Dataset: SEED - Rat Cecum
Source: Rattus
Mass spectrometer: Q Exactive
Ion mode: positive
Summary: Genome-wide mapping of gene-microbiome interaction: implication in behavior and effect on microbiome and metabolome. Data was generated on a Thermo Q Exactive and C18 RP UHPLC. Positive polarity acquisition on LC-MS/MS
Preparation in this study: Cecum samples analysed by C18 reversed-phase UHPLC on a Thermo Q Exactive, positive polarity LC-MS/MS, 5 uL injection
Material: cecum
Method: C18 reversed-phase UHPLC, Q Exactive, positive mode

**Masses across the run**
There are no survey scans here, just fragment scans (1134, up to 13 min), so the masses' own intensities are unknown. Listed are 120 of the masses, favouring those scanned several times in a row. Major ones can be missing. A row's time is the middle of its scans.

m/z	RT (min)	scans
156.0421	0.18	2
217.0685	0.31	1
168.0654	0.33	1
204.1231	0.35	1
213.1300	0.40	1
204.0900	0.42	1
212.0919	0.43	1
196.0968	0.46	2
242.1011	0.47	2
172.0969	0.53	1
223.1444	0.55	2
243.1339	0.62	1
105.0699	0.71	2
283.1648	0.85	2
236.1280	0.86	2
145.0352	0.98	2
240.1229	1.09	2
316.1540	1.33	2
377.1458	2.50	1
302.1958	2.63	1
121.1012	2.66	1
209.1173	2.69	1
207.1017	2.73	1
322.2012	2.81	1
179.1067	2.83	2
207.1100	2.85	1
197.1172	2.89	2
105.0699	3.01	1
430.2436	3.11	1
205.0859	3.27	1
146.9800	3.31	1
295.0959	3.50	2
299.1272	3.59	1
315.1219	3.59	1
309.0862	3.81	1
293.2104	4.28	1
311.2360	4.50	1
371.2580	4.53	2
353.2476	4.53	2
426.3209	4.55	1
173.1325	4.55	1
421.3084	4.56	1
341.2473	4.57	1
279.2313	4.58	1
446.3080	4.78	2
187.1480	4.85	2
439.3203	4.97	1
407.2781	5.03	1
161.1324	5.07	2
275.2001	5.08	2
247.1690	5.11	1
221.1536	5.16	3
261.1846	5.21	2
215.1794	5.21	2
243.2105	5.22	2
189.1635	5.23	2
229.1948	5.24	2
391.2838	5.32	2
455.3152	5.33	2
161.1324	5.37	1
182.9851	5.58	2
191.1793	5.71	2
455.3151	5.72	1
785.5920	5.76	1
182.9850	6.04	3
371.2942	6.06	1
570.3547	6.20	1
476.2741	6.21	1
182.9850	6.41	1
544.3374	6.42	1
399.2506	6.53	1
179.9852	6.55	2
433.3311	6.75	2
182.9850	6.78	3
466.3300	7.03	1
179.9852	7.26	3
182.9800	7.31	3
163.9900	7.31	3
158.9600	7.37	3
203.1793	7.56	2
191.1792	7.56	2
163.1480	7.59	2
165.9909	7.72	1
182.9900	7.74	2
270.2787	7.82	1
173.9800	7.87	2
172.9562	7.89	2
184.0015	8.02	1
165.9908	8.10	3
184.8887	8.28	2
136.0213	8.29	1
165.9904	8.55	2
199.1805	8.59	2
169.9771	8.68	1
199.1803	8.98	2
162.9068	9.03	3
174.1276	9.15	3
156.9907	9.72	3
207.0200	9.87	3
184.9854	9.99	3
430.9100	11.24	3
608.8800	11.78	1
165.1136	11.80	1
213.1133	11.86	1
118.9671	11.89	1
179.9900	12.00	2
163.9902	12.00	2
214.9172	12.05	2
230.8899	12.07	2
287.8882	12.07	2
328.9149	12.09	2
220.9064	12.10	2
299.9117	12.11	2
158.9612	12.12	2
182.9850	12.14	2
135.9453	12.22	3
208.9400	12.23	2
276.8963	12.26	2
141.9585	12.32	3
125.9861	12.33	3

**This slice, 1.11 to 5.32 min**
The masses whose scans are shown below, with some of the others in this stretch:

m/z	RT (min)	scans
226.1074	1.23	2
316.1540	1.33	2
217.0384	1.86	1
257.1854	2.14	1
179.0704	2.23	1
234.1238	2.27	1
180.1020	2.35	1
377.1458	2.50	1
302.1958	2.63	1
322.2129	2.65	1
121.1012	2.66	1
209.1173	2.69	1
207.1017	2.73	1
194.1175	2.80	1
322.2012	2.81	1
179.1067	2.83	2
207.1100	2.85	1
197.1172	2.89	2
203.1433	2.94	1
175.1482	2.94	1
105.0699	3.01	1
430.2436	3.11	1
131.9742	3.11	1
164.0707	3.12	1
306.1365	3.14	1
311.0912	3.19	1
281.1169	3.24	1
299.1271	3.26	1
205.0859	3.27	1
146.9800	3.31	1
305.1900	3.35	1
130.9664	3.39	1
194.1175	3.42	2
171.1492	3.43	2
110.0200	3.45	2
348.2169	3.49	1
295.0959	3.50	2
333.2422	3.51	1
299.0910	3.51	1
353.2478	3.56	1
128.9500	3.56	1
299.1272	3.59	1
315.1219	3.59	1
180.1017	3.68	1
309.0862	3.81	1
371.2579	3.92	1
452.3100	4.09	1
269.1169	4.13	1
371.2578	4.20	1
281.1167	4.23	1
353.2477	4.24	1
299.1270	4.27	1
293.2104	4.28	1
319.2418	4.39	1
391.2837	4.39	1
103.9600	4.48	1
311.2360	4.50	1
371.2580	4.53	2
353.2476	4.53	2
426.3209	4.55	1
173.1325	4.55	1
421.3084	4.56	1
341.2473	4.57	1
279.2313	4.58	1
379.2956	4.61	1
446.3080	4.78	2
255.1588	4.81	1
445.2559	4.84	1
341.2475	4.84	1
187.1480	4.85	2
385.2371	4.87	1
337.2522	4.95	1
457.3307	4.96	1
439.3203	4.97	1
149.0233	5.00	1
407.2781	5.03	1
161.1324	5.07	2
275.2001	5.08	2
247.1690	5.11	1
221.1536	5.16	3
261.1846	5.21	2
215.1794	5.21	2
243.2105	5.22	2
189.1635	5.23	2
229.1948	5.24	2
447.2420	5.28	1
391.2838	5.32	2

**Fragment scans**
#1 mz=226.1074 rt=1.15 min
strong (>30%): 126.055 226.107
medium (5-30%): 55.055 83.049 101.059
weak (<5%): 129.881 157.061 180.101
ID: Best ion formula, uncertain: C11H16NO4+.
Peak assignments:
226.107 C11H16NO4+ (precursor)
126.055 C6H8NO2+
101.059 C5H9O2+
83.049 C5H7O+
55.055 C4H7+
Candidates for C11H15NO4 [M+H]+, with the chance of each:
5-(3-hydroxy-2-methyl-4-oxo-1-pyridinyl)pentanoic acid, Cc1c(O)c(=O)ccn1CCCCC(=O)O, p=35%
other, p=65%

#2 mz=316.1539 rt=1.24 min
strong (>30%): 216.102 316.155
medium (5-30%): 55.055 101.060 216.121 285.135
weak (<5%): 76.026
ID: Composition C18H22NO4+; not identified further.
Peak assignments:
316.155 C18H22NO4+ (precursor)
216.102 C13H14NO2+
101.060 C5H9O2+
55.055 C4H7+

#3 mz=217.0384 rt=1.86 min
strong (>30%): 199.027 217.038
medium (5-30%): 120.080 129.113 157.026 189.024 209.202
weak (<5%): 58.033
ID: Neutral losses: H2O to 199.027. Tentative formulas, best first: C5H15O5P2+, score 0.16.

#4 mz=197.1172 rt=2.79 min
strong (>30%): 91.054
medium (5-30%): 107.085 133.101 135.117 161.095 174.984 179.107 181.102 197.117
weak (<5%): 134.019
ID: Composition C11H17O3+; not identified further.
Peak assignments:
197.117 C11H17O3+ (precursor)
179.107 C11H15O2+ (loss of H2O)
161.095 C11H13O+ (loss of 2 H2O)
135.117 C10H15+ (loss of CH2O3)
133.101 C10H13+ (loss of CH2O2 + H2O)
107.085 C8H11+ (loss of C3H6O3)
91.054 C7H7+

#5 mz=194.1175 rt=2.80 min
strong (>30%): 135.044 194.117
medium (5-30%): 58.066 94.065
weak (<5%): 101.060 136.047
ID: Composition C11H16NO2+; not identified further.
Peak assignments:
194.117 C11H16NO2+ (precursor)
135.044 C8H7O2+ (loss of C3H9N)
94.065 C6H8N+
58.066 C3H8N+
Candidates for C11H16NO2 [M]+, with the chance of each:
(4-carboxyphenyl)methyl-trimethylazanium, C[N+](C)(C)Cc1ccc(C(=O)O)cc1, p=18%
(3-carboxyphenyl)methyl-trimethylazanium, C[N+](C)(C)Cc1cccc(C(=O)O)c1, p=4%
other, p=78%

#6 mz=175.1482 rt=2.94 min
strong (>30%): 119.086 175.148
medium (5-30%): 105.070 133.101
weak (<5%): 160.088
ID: Composition C13H19+; not identified further.
Peak assignments:
175.148 C13H19+ (precursor)
133.101 C10H13+ (loss of C3H6)
119.086 C9H11+ (loss of C4H8)
105.070 C8H9+ (loss of C5H10)

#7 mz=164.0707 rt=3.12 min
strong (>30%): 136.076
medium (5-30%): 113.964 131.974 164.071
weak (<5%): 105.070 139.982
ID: Composition C9H10NO2+; not identified further.
Peak assignments:
164.071 C9H10NO2+ (precursor)
136.076 C8H10NO+ (loss of CO)
Candidates for C9H11NO3 [M+H-H2O]+, with the chance of each:
Tyrosine, NC(Cc1ccc(O)cc1)C(=O)O, p=15%
2-(2-imino-6-oxocyclohexylidene)propanoic acid, CC(C(=O)O)=C1C(=N)CCCC1=O, p=5%
CC(=O)c1c(CO)cnc(C)c1O, p=4%
3-Hydroxyphenylalanine, NC(Cc1cccc(O)c1)C(=O)O, p=3%
other, p=73%

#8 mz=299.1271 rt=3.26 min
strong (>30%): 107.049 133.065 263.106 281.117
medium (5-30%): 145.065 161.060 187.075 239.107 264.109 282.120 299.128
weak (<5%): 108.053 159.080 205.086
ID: [M+H]+, C18H18O4, O=C1OCC(Cc2cccc(O)c2)C1Cc1cccc(O)c1, Enterolactone [level 2] A positional isomer or stereoisomer could give the same spectrum. Compound class: Lignans, neolignans and related compounds > Furanoid lignans.
Peak assignments:
299.128 C18H19O4+ (precursor)
281.117 C18H17O3+ (loss of H2O)
263.106 C18H15O2+ (loss of 2 H2O)
239.107 C16H15O2+ (loss of C2H4O2)
205.086 C12H13O3+ (loss of C6H6O)
187.075 C12H11O2+
161.060 C10H9O2+
159.080 C11H11O+
145.065 C10H9O+
133.065 C9H9O+
107.049 C7H7O+ from *Cc1cccc(O)c1

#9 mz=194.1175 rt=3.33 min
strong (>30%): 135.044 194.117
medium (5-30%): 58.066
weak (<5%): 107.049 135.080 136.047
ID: Tentatively (4-carboxyphenyl)methyl-trimethylazanium, C[N+](C)(C)Cc1ccc(C(=O)O)cc1 (C11H16NO2, [M]+).
Peak assignments:
194.117 C11H16NO2+ (precursor)
135.044 C8H7O2+ (loss of C3H9N)
107.049 C7H7O+ (loss of C4H9NO)
58.066 C3H8N+
Candidates for C11H16NO2 [M]+, with the chance of each:
(4-carboxyphenyl)methyl-trimethylazanium, C[N+](C)(C)Cc1ccc(C(=O)O)cc1, p=57%
(3-carboxyphenyl)methyl-trimethylazanium, C[N+](C)(C)Cc1cccc(C(=O)O)c1, p=6%
other, p=37%

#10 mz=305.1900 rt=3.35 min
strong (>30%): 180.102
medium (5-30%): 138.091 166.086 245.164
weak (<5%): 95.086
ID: Unassigned.

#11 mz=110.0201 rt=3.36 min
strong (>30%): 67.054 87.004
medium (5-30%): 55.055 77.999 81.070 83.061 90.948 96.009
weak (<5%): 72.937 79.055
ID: Reads as inorganic or metal-containing ion. This scan alone may not settle the call.

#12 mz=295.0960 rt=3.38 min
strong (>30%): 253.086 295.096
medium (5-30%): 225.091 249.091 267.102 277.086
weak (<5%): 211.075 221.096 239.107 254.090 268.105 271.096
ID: Composition C18H15O4+; not identified further.
Peak assignments:
295.096 C18H15O4+ (precursor)
277.086 C18H13O3+ (loss of H2O)
267.102 C17H15O3+ (loss of CO)
253.086 C16H13O3+ (loss of C2H2O)
249.091 C17H13O2+ (loss of CH2O2)
239.107 C16H15O2+ (loss of C2O2)
225.091 C15H13O2+ (loss of C3H2O2)
221.096 C16H13O+ (loss of C2H2O3)
211.075 C14H11O2+ (loss of C4H4O2)

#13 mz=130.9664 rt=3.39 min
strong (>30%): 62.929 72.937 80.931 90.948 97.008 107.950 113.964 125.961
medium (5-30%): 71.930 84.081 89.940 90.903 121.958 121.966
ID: Reads as inorganic or metal-containing ion.

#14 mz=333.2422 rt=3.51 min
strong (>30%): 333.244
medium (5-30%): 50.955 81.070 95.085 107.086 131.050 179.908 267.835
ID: Ion C21H33O3+, likely [M+H]+ of C21H32O3; structure open.
Peak assignments:
333.244 C21H33O3+ (precursor)
131.050 C9H7O+
107.086 C8H11+
95.085 C7H11+
81.070 C6H9+
Candidates for C21H32O3 [M+H]+, with the chance of each:
oxymetholone, CC12CC(=CO)C(=O)CC1CCC1C2CCC2(C)C1CCC2(C)O, p=46%
other, p=54%

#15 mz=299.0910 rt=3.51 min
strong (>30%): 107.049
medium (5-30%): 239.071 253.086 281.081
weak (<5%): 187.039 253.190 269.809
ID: Composition C17H15O5+; not identified further.
Peak assignments:
281.081 C17H13O4+ (loss of H2O)
253.086 C16H13O3+ (loss of CH2O2)
239.071 C15H11O3+ (loss of C2H4O2)
187.039 C11H7O3+
107.049 C7H7O+

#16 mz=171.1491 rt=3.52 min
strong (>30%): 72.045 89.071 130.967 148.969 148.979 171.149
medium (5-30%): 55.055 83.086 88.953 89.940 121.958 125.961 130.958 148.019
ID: Ion C9H19N2O+, likely [M+H]+ of C9H18N2O; structure open.

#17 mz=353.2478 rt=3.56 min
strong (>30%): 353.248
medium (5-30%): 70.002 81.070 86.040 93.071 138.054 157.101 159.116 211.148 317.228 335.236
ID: Best ion formula, uncertain: C24H33O2+.
Peak assignments:
353.248 C24H33O2+ (precursor)
335.236 C24H31O+ (loss of H2O)
211.148 C16H19+
159.116 C12H15+
157.101 C12H13+
93.071 C7H9+
81.070 C6H9+

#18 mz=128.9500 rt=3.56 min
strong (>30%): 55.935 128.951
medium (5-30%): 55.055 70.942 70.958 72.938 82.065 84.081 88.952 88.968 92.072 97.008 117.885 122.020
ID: Reads as inorganic or metal-containing ion.

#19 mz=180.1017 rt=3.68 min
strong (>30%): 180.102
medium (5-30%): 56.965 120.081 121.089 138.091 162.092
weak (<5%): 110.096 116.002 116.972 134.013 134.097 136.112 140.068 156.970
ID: Composition C10H14NO2+; not identified further.
Peak assignments:
180.102 C10H14NO2+ (precursor)
162.092 C10H12NO+ (loss of H2O)
138.091 C8H12NO+ (loss of C2H2O)
136.112 C9H14N+ (loss of CO2)
134.097 C9H12N+ (loss of CH2O2)
121.089 C8H11N+•
120.081 C8H10N+ (loss of C2H4O2)
110.096 C7H12N+ (loss of C3H2O2)

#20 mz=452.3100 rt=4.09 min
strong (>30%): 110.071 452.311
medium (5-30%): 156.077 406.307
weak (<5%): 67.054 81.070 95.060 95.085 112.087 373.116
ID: Ion C24H42N3O5+, likely [M+H]+ of C24H41N3O5; structure open.
Peak assignments:
452.311 C24H42N3O5+ (precursor)
406.307 C23H40N3O3+ (loss of CH2O2)
156.077 C6H10N3O2+
112.087 C5H10N3+
110.071 C5H8N3+
95.085 C7H11+
95.060 C5H7N2+
81.070 C6H9+
67.054 C5H7+
Candidates for C24H41N3O5 [M+H]+, with the chance of each:
O=C(O)CCCCCCCCCCCCCCCCC(=O)NC(Cc1cnc[nH]1)C(=O)O (in silico), p=9%
O=C(CCCCCCCC1OC1CCCCCCCCO)NC(Cc1cnc[nH]1)C(=O)O (in silico), p=5%
other, p=86%

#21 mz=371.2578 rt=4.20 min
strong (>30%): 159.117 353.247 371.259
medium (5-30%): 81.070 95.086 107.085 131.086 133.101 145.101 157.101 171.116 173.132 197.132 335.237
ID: Composition C24H35O3+; not identified further.
Peak assignments:
371.259 C24H35O3+ (precursor)
353.247 C24H33O2+ (loss of H2O)
335.237 C24H31O+ (loss of 2 H2O)
197.132 C15H17+
173.132 C13H17+
159.117 C12H15+
157.101 C12H13+
145.101 C11H13+
133.101 C10H13+
131.086 C10H11+
107.085 C8H11+
95.086 C7H11+
81.070 C6H9+

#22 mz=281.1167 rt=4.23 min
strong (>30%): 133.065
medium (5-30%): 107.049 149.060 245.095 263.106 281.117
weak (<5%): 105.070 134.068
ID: Composition C18H17O3+; not identified further.
Peak assignments:
281.117 C18H17O3+ (precursor)
263.106 C18H15O2+ (loss of H2O)
245.095 C18H13O+ (loss of 2 H2O)
149.060 C9H9O2+
133.065 C9H9O+
107.049 C7H7O+
105.070 C8H9+

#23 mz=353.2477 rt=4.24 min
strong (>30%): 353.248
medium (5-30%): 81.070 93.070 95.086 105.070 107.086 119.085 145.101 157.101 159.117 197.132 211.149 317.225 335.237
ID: Best ion formula, uncertain: C24H33O2+.
Peak assignments:
353.248 C24H33O2+ (precursor)
335.237 C24H31O+ (loss of H2O)
317.225 C24H29+ (loss of 2 H2O)
211.149 C16H19+
197.132 C15H17+
159.117 C12H15+
157.101 C12H13+
145.101 C11H13+
119.085 C9H11+
107.086 C8H11+
105.070 C8H9+
95.086 C7H11+
93.070 C7H9+
81.070 C6H9+

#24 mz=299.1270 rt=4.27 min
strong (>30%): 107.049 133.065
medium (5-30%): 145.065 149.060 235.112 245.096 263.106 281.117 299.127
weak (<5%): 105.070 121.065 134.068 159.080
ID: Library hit: Enterolactone; C18H18O4; [M+H]+; O=C1OCC(Cc2cccc(O)c2)C1Cc1cccc(O)c1. Belongs to Lignans, neolignans and related compounds / Furanoid lignans.
Peak assignments:
299.127 C18H19O4+ (precursor)
281.117 C18H17O3+ (loss of H2O)
263.106 C18H15O2+ (loss of 2 H2O)
245.096 C18H13O+ (loss of 3 H2O)
235.112 C17H15O+ (loss of CH2O2 + H2O)
159.080 C11H11O+
149.060 C9H9O2+
145.065 C10H9O+
133.065 C9H9O+
121.065 C8H9O+
107.049 C7H7O+ from *Cc1cccc(O)c1
105.070 C8H9+

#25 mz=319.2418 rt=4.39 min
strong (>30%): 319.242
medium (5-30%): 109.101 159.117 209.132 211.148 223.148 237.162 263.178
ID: Best ion formula, uncertain: C24H31+.
Peak assignments:
319.242 C24H31+ (precursor)
223.148 C17H19+ (loss of C7H12)
211.148 C16H19+
209.132 C16H17+
159.117 C12H15+
109.101 C8H13+

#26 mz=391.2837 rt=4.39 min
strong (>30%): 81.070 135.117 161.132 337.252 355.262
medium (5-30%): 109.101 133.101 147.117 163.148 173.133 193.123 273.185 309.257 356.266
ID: Composition C24H39O4+; not identified further. Class: Steroids and steroid derivatives.
Peak assignments:
337.252 C24H33O+ (loss of 3 H2O)
309.257 C23H33+
273.185 C18H25O2+
193.123 C12H17O2+
173.133 C13H17+
163.148 C12H19+
161.132 C12H17+
147.117 C11H15+
135.117 C10H15+
133.101 C10H13+
109.101 C8H13+
81.070 C6H9+

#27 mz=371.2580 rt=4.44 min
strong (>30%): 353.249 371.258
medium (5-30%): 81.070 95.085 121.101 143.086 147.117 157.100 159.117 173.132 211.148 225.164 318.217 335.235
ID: Composition C24H35O3+; not identified further. Class: Steroids and steroid derivatives.
Peak assignments:
371.258 C24H35O3+ (precursor)
353.249 C24H33O2+ (loss of H2O)
225.164 C17H21+
211.148 C16H19+
173.132 C13H17+
159.117 C12H15+
157.100 C12H13+
147.117 C11H15+
143.086 C11H11+
121.101 C9H13+
95.085 C7H11+
81.070 C6H9+

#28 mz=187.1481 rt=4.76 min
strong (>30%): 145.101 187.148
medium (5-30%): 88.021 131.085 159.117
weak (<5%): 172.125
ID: Composition C14H19+; not identified further.
Peak assignments:
187.148 C14H19+ (precursor)
172.125 C13H16+•
159.117 C12H15+ (loss of C2H4)
145.101 C11H13+ (loss of C3H6)
131.085 C10H11+ (loss of C4H8)

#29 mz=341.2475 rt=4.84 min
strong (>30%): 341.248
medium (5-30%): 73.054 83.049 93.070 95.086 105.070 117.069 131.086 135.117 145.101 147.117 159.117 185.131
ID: Composition C23H33O2+; not identified further. Class: Steroids and steroid derivatives.
Peak assignments:
341.248 C23H33O2+ (precursor)
159.117 C12H15+
147.117 C11H15+
145.101 C11H13+
135.117 C10H15+
131.086 C10H11+
117.069 C9H9+
105.070 C8H9+
95.086 C7H11+
93.070 C7H9+
83.049 C5H7O+
Candidates for C23H32O2 [M+H]+, with the chance of each:
C#CC1(OC(C)=O)CCC2C3CCC4CC=CCC4(C)C3CCC21C, p=20%
C#CC1(C(C)=O)CCC2C3CCC4CC(=O)CCC4(C)C3CCC21C, p=17%
C#CC1(O)CCC2(C)C(CCC3C2CCC2(C)C3CCC2(O)C#C)C1, p=7%
C#CC1=CCC2C3CCC4CC(OC(C)=O)CCC4(C)C3CCC12C (in silico), p=3%
other, p=53%

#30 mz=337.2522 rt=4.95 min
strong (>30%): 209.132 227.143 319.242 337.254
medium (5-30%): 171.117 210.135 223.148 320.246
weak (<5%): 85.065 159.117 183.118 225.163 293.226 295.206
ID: Best ion formula, uncertain: C24H33O+.
Peak assignments:
337.254 C24H33O+ (precursor)
319.242 C24H31+ (loss of H2O)
227.143 C16H19O+
223.148 C17H19+
209.132 C16H17+
183.118 C14H15+
171.117 C13H15+

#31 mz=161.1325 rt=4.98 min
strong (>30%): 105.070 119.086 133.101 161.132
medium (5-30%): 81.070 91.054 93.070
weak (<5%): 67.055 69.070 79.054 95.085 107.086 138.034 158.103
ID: Composition C12H17+; not identified further.
Peak assignments:
161.132 C12H17+ (precursor)
133.101 C10H13+ (loss of C2H4)
119.086 C9H11+ (loss of C3H6)
107.086 C8H11+ (loss of C4H6)
105.070 C8H9+ (loss of C4H8)
95.085 C7H11+ (loss of C5H6)
93.070 C7H9+ (loss of C5H8)
91.054 C7H7+ (loss of C5H10)
81.070 C6H9+ (loss of C6H8)
69.070 C5H9+ (loss of C7H8)
67.055 C5H7+ (loss of C7H10)

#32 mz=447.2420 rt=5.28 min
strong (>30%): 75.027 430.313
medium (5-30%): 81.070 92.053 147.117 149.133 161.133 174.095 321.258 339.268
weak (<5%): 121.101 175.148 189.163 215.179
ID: Small ions: 149.133 C11H17+, 147.117 C11H15+, 81.070 C6H9+.

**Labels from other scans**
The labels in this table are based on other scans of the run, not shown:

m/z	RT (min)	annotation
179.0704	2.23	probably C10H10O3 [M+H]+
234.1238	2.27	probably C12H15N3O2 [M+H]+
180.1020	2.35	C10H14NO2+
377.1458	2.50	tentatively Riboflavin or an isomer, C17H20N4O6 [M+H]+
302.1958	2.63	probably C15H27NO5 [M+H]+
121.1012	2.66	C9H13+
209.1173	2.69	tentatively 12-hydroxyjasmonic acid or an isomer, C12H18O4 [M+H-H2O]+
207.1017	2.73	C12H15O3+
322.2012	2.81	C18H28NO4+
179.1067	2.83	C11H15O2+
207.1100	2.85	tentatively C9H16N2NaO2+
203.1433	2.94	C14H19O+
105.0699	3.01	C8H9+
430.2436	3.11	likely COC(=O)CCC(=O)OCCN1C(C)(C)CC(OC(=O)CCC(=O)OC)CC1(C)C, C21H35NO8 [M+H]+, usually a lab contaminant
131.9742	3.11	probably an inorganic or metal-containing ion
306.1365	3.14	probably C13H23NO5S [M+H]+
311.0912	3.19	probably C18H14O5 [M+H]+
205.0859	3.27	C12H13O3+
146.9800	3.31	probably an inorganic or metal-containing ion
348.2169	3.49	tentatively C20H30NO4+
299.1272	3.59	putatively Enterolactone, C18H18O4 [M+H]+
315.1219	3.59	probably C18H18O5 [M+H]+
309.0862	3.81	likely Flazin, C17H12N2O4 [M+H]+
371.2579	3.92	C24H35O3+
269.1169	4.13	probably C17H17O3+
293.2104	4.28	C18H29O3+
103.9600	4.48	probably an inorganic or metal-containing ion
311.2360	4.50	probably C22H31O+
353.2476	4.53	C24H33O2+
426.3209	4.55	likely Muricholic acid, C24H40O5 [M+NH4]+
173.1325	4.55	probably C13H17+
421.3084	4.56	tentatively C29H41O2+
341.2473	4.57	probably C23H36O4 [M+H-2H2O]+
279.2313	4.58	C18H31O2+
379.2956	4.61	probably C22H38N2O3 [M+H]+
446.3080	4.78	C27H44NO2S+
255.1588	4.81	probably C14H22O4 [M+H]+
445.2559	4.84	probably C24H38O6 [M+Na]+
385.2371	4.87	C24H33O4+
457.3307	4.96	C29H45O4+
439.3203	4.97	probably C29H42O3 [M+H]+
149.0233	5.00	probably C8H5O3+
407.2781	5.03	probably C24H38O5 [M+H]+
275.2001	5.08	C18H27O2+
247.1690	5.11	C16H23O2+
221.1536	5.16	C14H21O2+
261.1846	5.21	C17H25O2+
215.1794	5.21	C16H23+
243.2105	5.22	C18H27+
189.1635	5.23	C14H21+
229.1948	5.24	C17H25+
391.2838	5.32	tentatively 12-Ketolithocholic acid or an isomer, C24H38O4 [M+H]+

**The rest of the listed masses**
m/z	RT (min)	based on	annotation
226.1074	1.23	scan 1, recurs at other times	tentatively C11H16NO4+ (perhaps background, or a peak's tail)
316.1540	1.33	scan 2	C18H22NO4+
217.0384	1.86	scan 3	not assigned
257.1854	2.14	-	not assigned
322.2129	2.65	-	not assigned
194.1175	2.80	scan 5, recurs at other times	C11H16NO2+ (perhaps background, or a peak's tail)
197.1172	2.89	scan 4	C11H17O3+
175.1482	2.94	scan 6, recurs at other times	C13H19+ (perhaps background, or a peak's tail)
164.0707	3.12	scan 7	C9H10NO2+
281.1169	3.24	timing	probably [M+H-H2O]+ of the molecule that gives 299.1271 (putatively Enterolactone)
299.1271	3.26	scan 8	putatively Enterolactone, C18H18O4 [M+H]+
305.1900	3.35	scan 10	not assigned
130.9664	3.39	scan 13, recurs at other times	probably an inorganic or metal-containing ion (perhaps background, or a peak's tail)
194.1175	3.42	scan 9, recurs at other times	tentatively (4-carboxyphenyl)methyl-trimethylazanium, C11H16NO2 [M]+, usually a lab contaminant (perhaps background, or a peak's tail)
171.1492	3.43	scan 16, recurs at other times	probably C9H18N2O [M+H]+ (perhaps background, or a peak's tail)
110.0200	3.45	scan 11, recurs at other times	probably an inorganic or metal-containing ion (perhaps background, or a peak's tail)
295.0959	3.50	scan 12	C18H15O4+
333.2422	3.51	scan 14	probably C21H32O3 [M+H]+
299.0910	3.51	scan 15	C17H15O5+
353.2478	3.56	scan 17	tentatively C24H33O2+
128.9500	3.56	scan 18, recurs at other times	probably an inorganic or metal-containing ion (perhaps background, or a peak's tail)
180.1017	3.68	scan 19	C10H14NO2+
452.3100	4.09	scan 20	probably C24H41N3O5 [M+H]+
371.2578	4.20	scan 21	C24H35O3+
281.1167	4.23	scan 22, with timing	probably [M+H-H2O]+ of the molecule that gives 299.1270 (putatively Enterolactone)
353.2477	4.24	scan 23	tentatively C24H33O2+
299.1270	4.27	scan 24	putatively Enterolactone, C18H18O4 [M+H]+
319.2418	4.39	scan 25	tentatively C24H31+
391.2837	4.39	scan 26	C24H39O4+
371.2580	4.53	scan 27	C24H35O3+
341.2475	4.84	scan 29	C23H33O2+
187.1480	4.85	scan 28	C14H19+
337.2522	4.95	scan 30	tentatively C24H33O+
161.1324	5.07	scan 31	C12H17+
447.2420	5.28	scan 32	not assigned

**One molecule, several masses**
- At 3.26 min, 2 masses probably come from one molecule, putatively Enterolactone (C18H18O4): 299.1271 [M+H]+ and 281.1169 [M+H-H2O]+.
- At 4.27 min, 2 masses probably come from one molecule, putatively Enterolactone (C18H18O4): 299.1270 [M+H]+ and 281.1167 [M+H-H2O]+.